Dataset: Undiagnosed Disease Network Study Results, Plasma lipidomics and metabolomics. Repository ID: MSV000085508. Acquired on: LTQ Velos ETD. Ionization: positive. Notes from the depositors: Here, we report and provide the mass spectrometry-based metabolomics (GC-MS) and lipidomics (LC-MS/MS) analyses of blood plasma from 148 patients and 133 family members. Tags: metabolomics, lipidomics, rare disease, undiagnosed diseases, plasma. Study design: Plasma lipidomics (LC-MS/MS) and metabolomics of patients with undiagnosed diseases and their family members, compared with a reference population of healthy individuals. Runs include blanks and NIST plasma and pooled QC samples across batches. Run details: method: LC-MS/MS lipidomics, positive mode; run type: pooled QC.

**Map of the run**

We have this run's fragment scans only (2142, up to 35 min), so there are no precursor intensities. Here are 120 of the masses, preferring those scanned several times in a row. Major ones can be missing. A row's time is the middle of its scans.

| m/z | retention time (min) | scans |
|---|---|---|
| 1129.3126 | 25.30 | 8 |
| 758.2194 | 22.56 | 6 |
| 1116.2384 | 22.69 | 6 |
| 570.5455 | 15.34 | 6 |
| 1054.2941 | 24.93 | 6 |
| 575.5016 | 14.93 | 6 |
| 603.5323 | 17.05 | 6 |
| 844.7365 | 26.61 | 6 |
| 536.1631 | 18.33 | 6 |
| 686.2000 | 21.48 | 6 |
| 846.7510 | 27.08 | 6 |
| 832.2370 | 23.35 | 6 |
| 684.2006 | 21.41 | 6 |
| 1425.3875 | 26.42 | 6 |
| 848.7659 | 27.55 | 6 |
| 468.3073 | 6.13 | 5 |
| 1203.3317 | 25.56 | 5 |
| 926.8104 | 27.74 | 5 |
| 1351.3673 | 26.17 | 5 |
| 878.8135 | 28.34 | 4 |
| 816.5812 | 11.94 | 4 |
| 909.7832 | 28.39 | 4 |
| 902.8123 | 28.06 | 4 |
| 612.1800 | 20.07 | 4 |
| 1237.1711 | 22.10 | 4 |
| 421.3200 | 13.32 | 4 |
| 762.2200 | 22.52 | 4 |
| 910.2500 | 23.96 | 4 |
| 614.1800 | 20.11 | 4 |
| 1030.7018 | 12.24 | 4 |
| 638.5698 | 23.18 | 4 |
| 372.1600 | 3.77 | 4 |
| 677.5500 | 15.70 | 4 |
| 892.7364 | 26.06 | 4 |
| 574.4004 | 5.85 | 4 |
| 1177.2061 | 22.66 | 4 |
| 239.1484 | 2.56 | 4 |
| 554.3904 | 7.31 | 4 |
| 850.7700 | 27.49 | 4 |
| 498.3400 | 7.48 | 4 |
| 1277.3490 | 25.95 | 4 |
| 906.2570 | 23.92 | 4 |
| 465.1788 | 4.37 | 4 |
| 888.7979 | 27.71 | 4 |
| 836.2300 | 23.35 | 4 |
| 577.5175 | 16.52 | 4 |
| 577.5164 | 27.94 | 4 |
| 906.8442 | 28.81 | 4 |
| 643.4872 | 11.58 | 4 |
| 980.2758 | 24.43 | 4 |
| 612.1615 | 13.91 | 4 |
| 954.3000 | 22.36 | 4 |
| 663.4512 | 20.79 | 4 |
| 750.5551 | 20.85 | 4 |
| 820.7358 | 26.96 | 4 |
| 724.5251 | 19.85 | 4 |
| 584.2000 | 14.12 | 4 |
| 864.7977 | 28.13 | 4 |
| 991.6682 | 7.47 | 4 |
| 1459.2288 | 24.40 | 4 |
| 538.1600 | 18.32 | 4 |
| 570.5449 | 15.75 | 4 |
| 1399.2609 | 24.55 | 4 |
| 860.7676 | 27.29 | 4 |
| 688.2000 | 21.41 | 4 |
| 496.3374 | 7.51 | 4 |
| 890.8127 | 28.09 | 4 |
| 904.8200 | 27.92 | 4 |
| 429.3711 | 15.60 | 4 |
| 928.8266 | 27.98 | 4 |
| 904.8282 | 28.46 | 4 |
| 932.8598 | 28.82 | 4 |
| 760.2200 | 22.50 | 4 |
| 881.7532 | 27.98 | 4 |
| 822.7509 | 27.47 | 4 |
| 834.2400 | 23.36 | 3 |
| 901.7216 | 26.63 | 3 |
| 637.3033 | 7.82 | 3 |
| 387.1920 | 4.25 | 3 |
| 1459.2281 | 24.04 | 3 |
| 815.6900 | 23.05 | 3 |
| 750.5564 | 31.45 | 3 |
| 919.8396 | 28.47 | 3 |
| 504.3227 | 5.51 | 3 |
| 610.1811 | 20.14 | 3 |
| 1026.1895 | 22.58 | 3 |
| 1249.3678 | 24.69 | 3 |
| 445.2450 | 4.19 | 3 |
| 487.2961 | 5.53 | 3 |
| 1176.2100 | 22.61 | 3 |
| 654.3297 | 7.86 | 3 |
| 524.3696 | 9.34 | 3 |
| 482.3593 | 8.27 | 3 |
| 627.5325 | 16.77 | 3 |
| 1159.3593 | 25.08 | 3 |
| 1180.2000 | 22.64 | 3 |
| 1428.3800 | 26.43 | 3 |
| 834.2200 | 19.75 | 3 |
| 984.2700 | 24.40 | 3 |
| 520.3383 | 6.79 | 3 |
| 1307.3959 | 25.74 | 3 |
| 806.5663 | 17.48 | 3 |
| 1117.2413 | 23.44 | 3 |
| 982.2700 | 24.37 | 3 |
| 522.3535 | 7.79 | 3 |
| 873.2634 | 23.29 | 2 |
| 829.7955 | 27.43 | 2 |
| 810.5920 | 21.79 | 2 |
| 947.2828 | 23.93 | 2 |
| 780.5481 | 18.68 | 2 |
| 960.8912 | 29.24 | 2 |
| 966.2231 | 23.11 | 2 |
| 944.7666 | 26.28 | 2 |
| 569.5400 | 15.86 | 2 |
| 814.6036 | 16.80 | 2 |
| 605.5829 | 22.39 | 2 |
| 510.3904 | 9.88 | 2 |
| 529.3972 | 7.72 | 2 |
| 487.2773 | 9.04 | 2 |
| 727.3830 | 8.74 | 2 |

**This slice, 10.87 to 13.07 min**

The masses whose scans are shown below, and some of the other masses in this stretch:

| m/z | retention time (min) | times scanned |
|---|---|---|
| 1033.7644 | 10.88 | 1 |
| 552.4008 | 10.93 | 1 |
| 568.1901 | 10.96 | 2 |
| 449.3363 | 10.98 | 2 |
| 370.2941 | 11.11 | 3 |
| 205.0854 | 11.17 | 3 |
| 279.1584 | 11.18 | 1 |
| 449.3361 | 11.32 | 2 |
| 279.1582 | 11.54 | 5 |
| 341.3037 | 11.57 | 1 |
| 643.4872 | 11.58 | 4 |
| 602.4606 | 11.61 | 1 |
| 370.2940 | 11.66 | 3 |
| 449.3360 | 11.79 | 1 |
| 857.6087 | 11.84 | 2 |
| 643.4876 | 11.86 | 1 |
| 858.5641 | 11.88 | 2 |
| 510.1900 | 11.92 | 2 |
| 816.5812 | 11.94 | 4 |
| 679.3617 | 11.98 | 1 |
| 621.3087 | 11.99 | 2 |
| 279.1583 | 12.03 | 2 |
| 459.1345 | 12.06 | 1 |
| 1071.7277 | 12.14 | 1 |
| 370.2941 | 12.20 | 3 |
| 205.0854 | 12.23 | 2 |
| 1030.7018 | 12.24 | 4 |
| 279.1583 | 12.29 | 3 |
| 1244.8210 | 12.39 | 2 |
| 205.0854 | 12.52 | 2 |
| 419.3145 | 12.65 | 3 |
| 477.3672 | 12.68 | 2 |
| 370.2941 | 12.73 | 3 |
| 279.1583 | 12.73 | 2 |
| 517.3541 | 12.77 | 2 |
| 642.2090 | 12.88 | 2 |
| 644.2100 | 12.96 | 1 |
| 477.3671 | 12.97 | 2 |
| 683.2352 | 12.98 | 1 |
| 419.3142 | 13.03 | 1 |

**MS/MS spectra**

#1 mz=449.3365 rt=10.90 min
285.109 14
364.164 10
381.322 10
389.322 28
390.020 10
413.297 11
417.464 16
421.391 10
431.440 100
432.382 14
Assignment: Tentative composition C26H45N2O4+. A better scan would help confirm this. Some main peaks are unassigned, so the spectrum may be mixed.

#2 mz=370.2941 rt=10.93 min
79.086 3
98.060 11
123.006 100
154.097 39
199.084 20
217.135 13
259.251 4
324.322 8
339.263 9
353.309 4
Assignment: Tentative composition C21H40NO4+. A better scan would help confirm this. Some main peaks are unassigned, so the spectrum may be mixed.

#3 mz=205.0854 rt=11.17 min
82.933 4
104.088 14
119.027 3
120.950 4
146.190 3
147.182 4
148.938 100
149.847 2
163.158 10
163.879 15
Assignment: Tentative composition C12H13O3+. A better scan would help confirm this. Some main peaks are unassigned, so the spectrum may be mixed.

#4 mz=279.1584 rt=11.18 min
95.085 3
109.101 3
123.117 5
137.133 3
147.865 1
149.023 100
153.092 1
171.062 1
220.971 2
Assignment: [M+H]+ of C16H22O4; a weak lead is Dibutyl phthalate, CCCCOC(=O)c1ccccc1C(=O)OCCCC or something close to it.
Peak formulas, by exact mass: 123.117 C9H15+ (C7H8O4 lost); 149.023 C8H5O3+ (C8H18O lost)

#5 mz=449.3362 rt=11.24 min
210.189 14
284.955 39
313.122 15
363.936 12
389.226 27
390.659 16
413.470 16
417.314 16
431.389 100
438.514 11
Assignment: Tentative composition C26H45N2O4+. A better scan would help confirm this. Some main peaks are unassigned, so the spectrum may be mixed.

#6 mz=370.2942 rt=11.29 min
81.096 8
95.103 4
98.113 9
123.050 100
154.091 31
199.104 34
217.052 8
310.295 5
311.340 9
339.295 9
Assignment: Tentative composition C21H40NO4+. A better scan would help confirm this. Some main peaks are unassigned, so the spectrum may be mixed.

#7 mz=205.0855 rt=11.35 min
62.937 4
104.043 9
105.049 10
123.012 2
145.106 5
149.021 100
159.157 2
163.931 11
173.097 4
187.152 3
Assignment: Tentative composition C12H13O3+. A better scan would help confirm this. Some main peaks are unassigned, so the spectrum may be mixed.

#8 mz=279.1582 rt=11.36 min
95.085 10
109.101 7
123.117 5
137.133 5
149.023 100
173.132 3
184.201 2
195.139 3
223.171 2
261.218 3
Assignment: [M+H]+ of C16H22O4; a weak lead is Dibutyl phthalate, CCCCOC(=O)c1ccccc1C(=O)OCCCC or something close to it.
Peak formulas, by exact mass: 95.085 C7H11+ (C9H12O4 lost); 109.101 C8H13+ (C8H10O4 lost); 123.117 C9H15+ (C7H8O4 lost); 137.133 C10H17+ (C6H6O4 lost); 149.023 C8H5O3+ (C8H18O lost)

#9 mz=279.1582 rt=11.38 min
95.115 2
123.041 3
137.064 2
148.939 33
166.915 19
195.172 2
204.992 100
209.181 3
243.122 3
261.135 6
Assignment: The ion is C16H23O4+. A better scan would help confirm this. Some main peaks are unassigned, so the spectrum may be mixed.

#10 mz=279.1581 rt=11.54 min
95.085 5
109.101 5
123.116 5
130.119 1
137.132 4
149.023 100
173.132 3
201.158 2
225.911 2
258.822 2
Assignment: [M+H]+ of C16H22O4; a weak lead is Dibutyl phthalate, CCCCOC(=O)c1ccccc1C(=O)OCCCC or something close to it.
Peak formulas, by exact mass: 95.085 C7H11+ (C9H12O4 lost); 109.101 C8H13+ (C8H10O4 lost); 123.116 C9H15+ (C7H8O4 lost); 149.023 C8H5O3+ (C8H18O lost)

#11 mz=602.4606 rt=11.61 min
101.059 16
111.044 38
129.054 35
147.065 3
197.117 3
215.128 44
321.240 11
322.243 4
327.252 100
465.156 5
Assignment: C33H64NO8+; most likely C33H60O8 as [M+NH4]+. No structure assigned.
Peak formulas, by exact mass: 101.059 C5H9O2+; 111.044 C6H7O2+; 129.054 C6H9O3+; 215.128 C11H19O4+; 327.252 C19H35O4+
Structure candidates for C33H60O8 [M+NH4]+, most likely first: 0.11 CCCCC(CC)COC(=O)CCCCC(=O)OCC(C)(C)COC(=O)CCCCC(=O)OCC(CC)CCCC (in silico); 0.89 something else

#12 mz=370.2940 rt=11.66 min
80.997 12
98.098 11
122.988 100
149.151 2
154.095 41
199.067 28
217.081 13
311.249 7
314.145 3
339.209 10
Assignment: Tentative composition C21H40NO4+. A better scan would help confirm this. Some main peaks are unassigned, so the spectrum may be mixed.

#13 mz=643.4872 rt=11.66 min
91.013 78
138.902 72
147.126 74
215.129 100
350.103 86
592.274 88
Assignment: Tentative composition C35H67N2O8+. This ion alone may not settle the call.

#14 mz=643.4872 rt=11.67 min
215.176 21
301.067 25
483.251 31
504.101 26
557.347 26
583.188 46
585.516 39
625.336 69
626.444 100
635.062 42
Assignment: Tentative composition C35H67N2O8+. This ion alone may not settle the call.

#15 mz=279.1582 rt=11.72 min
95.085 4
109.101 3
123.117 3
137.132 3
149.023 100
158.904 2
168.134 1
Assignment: [M+H]+ of C16H22O4; a weak lead is Dibutyl phthalate, CCCCOC(=O)c1ccccc1C(=O)OCCCC or something close to it.
Peak formulas, by exact mass: 149.023 C8H5O3+ (C8H18O lost)

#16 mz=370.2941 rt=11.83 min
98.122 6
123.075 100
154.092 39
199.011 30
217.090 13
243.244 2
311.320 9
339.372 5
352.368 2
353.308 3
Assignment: Tentative composition C21H40NO4+. A better scan would help confirm this. Some main peaks are unassigned, so the spectrum may be mixed.

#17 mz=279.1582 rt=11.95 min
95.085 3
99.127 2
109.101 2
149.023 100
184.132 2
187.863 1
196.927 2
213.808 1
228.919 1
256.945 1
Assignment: [M+H]+ of C16H22O4; a weak lead is Dibutyl phthalate, CCCCOC(=O)c1ccccc1C(=O)OCCCC or something close to it.
Peak formulas, by exact mass: 149.023 C8H5O3+ (C8H18O lost)

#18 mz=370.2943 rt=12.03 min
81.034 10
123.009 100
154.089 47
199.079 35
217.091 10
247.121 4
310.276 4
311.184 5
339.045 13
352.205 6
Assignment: Tentative composition C21H40NO4+. A better scan would help confirm this.

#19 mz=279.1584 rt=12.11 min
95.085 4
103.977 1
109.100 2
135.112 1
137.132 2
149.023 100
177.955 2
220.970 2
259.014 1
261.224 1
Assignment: [M+H]+ of C16H22O4; a weak lead is Dibutyl phthalate, CCCCOC(=O)c1ccccc1C(=O)OCCCC or something close to it.
Peak formulas, by exact mass: 95.085 C7H11+ (C9H12O4 lost); 149.023 C8H5O3+ (C8H18O lost)

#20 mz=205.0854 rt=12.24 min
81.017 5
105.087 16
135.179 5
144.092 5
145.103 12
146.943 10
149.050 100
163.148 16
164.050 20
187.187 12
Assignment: Tentative composition C12H13O3+. A better scan would help confirm this. Some main peaks are unassigned, so the spectrum may be mixed.

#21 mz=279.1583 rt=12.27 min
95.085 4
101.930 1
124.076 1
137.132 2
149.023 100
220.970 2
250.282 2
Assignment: C16H23O4+; most likely C16H22O4 as [M+H]+. No structure assigned. Class: Benzene and substituted derivatives.
Peak formulas, by exact mass: 149.023 C8H5O3+ (C8H18O lost)

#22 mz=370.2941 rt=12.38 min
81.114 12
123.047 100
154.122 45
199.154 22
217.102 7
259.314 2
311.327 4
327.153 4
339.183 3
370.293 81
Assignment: Tentative composition C21H40NO4+. A better scan would help confirm this. Some main peaks are unassigned, so the spectrum may be mixed.

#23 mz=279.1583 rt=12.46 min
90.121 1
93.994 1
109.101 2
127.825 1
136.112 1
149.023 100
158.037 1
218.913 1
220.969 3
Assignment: C16H23O4+; most likely C16H22O4 as [M+H]+. No structure assigned. Class: Benzene and substituted derivatives.
Peak formulas, by exact mass: 149.023 C8H5O3+ (C8H18O lost)

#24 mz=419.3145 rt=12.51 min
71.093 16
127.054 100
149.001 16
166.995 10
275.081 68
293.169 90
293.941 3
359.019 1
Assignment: Tentative composition C26H43O4+. A better scan would help confirm this. Some main peaks are unassigned, so the spectrum may be mixed.

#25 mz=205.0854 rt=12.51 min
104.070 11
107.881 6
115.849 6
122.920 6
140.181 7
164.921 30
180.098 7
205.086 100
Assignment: Tentative composition C12H13O3+. A better scan would help confirm this.

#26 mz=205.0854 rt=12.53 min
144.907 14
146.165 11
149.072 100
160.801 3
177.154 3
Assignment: Tentative composition C12H13O3+. A better scan would help confirm this. Some main peaks are unassigned, so the spectrum may be mixed.

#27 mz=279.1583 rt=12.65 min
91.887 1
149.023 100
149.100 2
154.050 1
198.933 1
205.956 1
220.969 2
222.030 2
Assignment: C16H23O4+; most likely C16H22O4 as [M+H]+. No structure assigned. Class: Benzene and substituted derivatives.
Peak formulas, by exact mass: 149.023 C8H5O3+ (C8H18O lost)
Structure candidates for C16H22O4 [M+H]+, most likely first: 0.29 Diisobutyl phthalate, CC(C)COC(=O)c1ccccc1C(=O)OCC(C)C; 0.08 Dibutyl phthalate, CCCCOC(=O)c1ccccc1C(=O)OCCCC; 0.06 Octyl hydrogen phthalate, CCCCCCCCOC(=O)c1ccccc1C(=O)O; 0.57 something else

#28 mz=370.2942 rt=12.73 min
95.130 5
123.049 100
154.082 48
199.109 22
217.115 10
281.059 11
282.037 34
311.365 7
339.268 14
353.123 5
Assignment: Tentative composition C21H40NO4+. Some main peaks are unassigned, so the spectrum may be mixed.

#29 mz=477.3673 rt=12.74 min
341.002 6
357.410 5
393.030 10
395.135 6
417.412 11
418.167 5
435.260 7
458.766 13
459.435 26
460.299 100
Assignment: Tentative composition C28H49N2O4+. A better scan would help confirm this. Some main peaks are unassigned, so the spectrum may be mixed.

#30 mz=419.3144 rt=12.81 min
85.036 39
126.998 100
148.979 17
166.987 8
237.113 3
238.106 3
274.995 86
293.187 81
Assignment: The ion is C26H43O4+. A better scan would help confirm this. Some main peaks are unassigned, so the spectrum may be mixed.

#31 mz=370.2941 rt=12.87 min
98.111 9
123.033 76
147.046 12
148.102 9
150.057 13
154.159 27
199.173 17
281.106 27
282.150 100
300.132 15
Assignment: The ion is C21H40NO4+. A better scan would help confirm this. Some main peaks are unassigned, so the spectrum may be mixed.

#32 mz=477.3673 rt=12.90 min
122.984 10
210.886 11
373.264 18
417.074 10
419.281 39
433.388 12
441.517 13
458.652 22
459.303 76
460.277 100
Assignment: Tentative composition C28H49N2O4+. A better scan would help confirm this. Some main peaks are unassigned, so the spectrum may be mixed.

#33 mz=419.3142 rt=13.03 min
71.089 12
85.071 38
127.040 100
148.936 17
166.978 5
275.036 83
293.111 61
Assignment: The ion is C26H43O4+. A better scan would help confirm this. Some main peaks are unassigned, so the spectrum may be mixed.

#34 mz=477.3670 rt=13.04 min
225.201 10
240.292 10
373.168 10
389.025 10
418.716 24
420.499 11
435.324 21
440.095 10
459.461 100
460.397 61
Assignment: Tentative composition C28H49N2O4+. A better scan would help confirm this. Some main peaks are unassigned, so the spectrum may be mixed.

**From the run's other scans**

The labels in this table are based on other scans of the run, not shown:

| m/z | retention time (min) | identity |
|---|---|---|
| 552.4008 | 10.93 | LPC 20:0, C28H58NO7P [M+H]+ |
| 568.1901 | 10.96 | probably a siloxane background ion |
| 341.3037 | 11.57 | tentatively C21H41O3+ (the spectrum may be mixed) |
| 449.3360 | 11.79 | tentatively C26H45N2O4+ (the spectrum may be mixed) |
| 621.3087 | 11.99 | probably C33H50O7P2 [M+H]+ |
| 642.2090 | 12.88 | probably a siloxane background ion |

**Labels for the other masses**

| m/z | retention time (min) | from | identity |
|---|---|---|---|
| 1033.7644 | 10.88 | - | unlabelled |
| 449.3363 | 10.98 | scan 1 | tentatively C26H45N2O4+ (the spectrum may be mixed) |
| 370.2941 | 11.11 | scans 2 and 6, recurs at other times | tentatively C21H40NO4+ (the spectrum may be mixed) (perhaps background, or a peak's tail) |
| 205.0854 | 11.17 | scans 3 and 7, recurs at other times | tentatively C12H13O3+ (the spectrum may be mixed) (perhaps background, or a peak's tail) |
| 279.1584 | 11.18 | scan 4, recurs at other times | tentatively Dibutyl phthalate or an isomer, C16H22O4 [M+H]+, usually a lab contaminant (perhaps background, or a peak's tail) |
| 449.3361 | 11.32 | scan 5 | tentatively C26H45N2O4+ (the spectrum may be mixed) |
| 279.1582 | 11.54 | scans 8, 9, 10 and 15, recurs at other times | tentatively Dibutyl phthalate or an isomer, C16H22O4 [M+H]+, usually a lab contaminant (perhaps background, or a peak's tail) |
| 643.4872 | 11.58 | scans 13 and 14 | tentatively C35H67N2O8+ |
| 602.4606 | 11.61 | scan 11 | probably C33H60O8 [M+NH4]+ |
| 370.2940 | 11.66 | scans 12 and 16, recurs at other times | tentatively C21H40NO4+ (the spectrum may be mixed) (perhaps background, or a peak's tail) |
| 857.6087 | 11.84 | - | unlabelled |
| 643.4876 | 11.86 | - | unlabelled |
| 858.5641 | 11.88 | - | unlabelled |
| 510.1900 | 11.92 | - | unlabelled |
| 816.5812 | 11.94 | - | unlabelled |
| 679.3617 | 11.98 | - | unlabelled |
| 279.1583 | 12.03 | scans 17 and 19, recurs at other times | tentatively Dibutyl phthalate or an isomer, C16H22O4 [M+H]+, usually a lab contaminant (perhaps background, or a peak's tail) |
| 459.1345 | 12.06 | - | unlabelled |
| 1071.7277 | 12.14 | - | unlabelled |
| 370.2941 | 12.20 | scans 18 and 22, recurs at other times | tentatively C21H40NO4+ (perhaps background, or a peak's tail) |
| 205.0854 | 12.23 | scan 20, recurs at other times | tentatively C12H13O3+ (the spectrum may be mixed) (perhaps background, or a peak's tail) |
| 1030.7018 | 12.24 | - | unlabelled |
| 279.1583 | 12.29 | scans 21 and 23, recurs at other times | probably C16H22O4 [M+H]+ (perhaps background, or a peak's tail) |
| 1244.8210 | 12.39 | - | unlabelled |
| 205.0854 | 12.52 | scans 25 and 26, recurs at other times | tentatively C12H13O3+ (perhaps background, or a peak's tail) |
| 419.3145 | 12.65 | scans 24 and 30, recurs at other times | tentatively C26H43O4+ (the spectrum may be mixed) (perhaps background, or a peak's tail) |
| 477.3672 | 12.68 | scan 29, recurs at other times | tentatively C28H49N2O4+ (the spectrum may be mixed) (perhaps background, or a peak's tail) |
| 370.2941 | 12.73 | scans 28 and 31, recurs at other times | tentatively C21H40NO4+ (the spectrum may be mixed) (perhaps background, or a peak's tail) |
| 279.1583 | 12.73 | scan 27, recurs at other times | probably C16H22O4 [M+H]+ (perhaps background, or a peak's tail) |
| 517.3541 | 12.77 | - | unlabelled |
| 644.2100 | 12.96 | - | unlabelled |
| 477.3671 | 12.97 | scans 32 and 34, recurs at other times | tentatively C28H49N2O4+ (the spectrum may be mixed) (perhaps background, or a peak's tail) |
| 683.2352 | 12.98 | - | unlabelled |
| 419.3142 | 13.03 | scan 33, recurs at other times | probably C26H43O4+ (the spectrum may be mixed) (perhaps background, or a peak's tail) |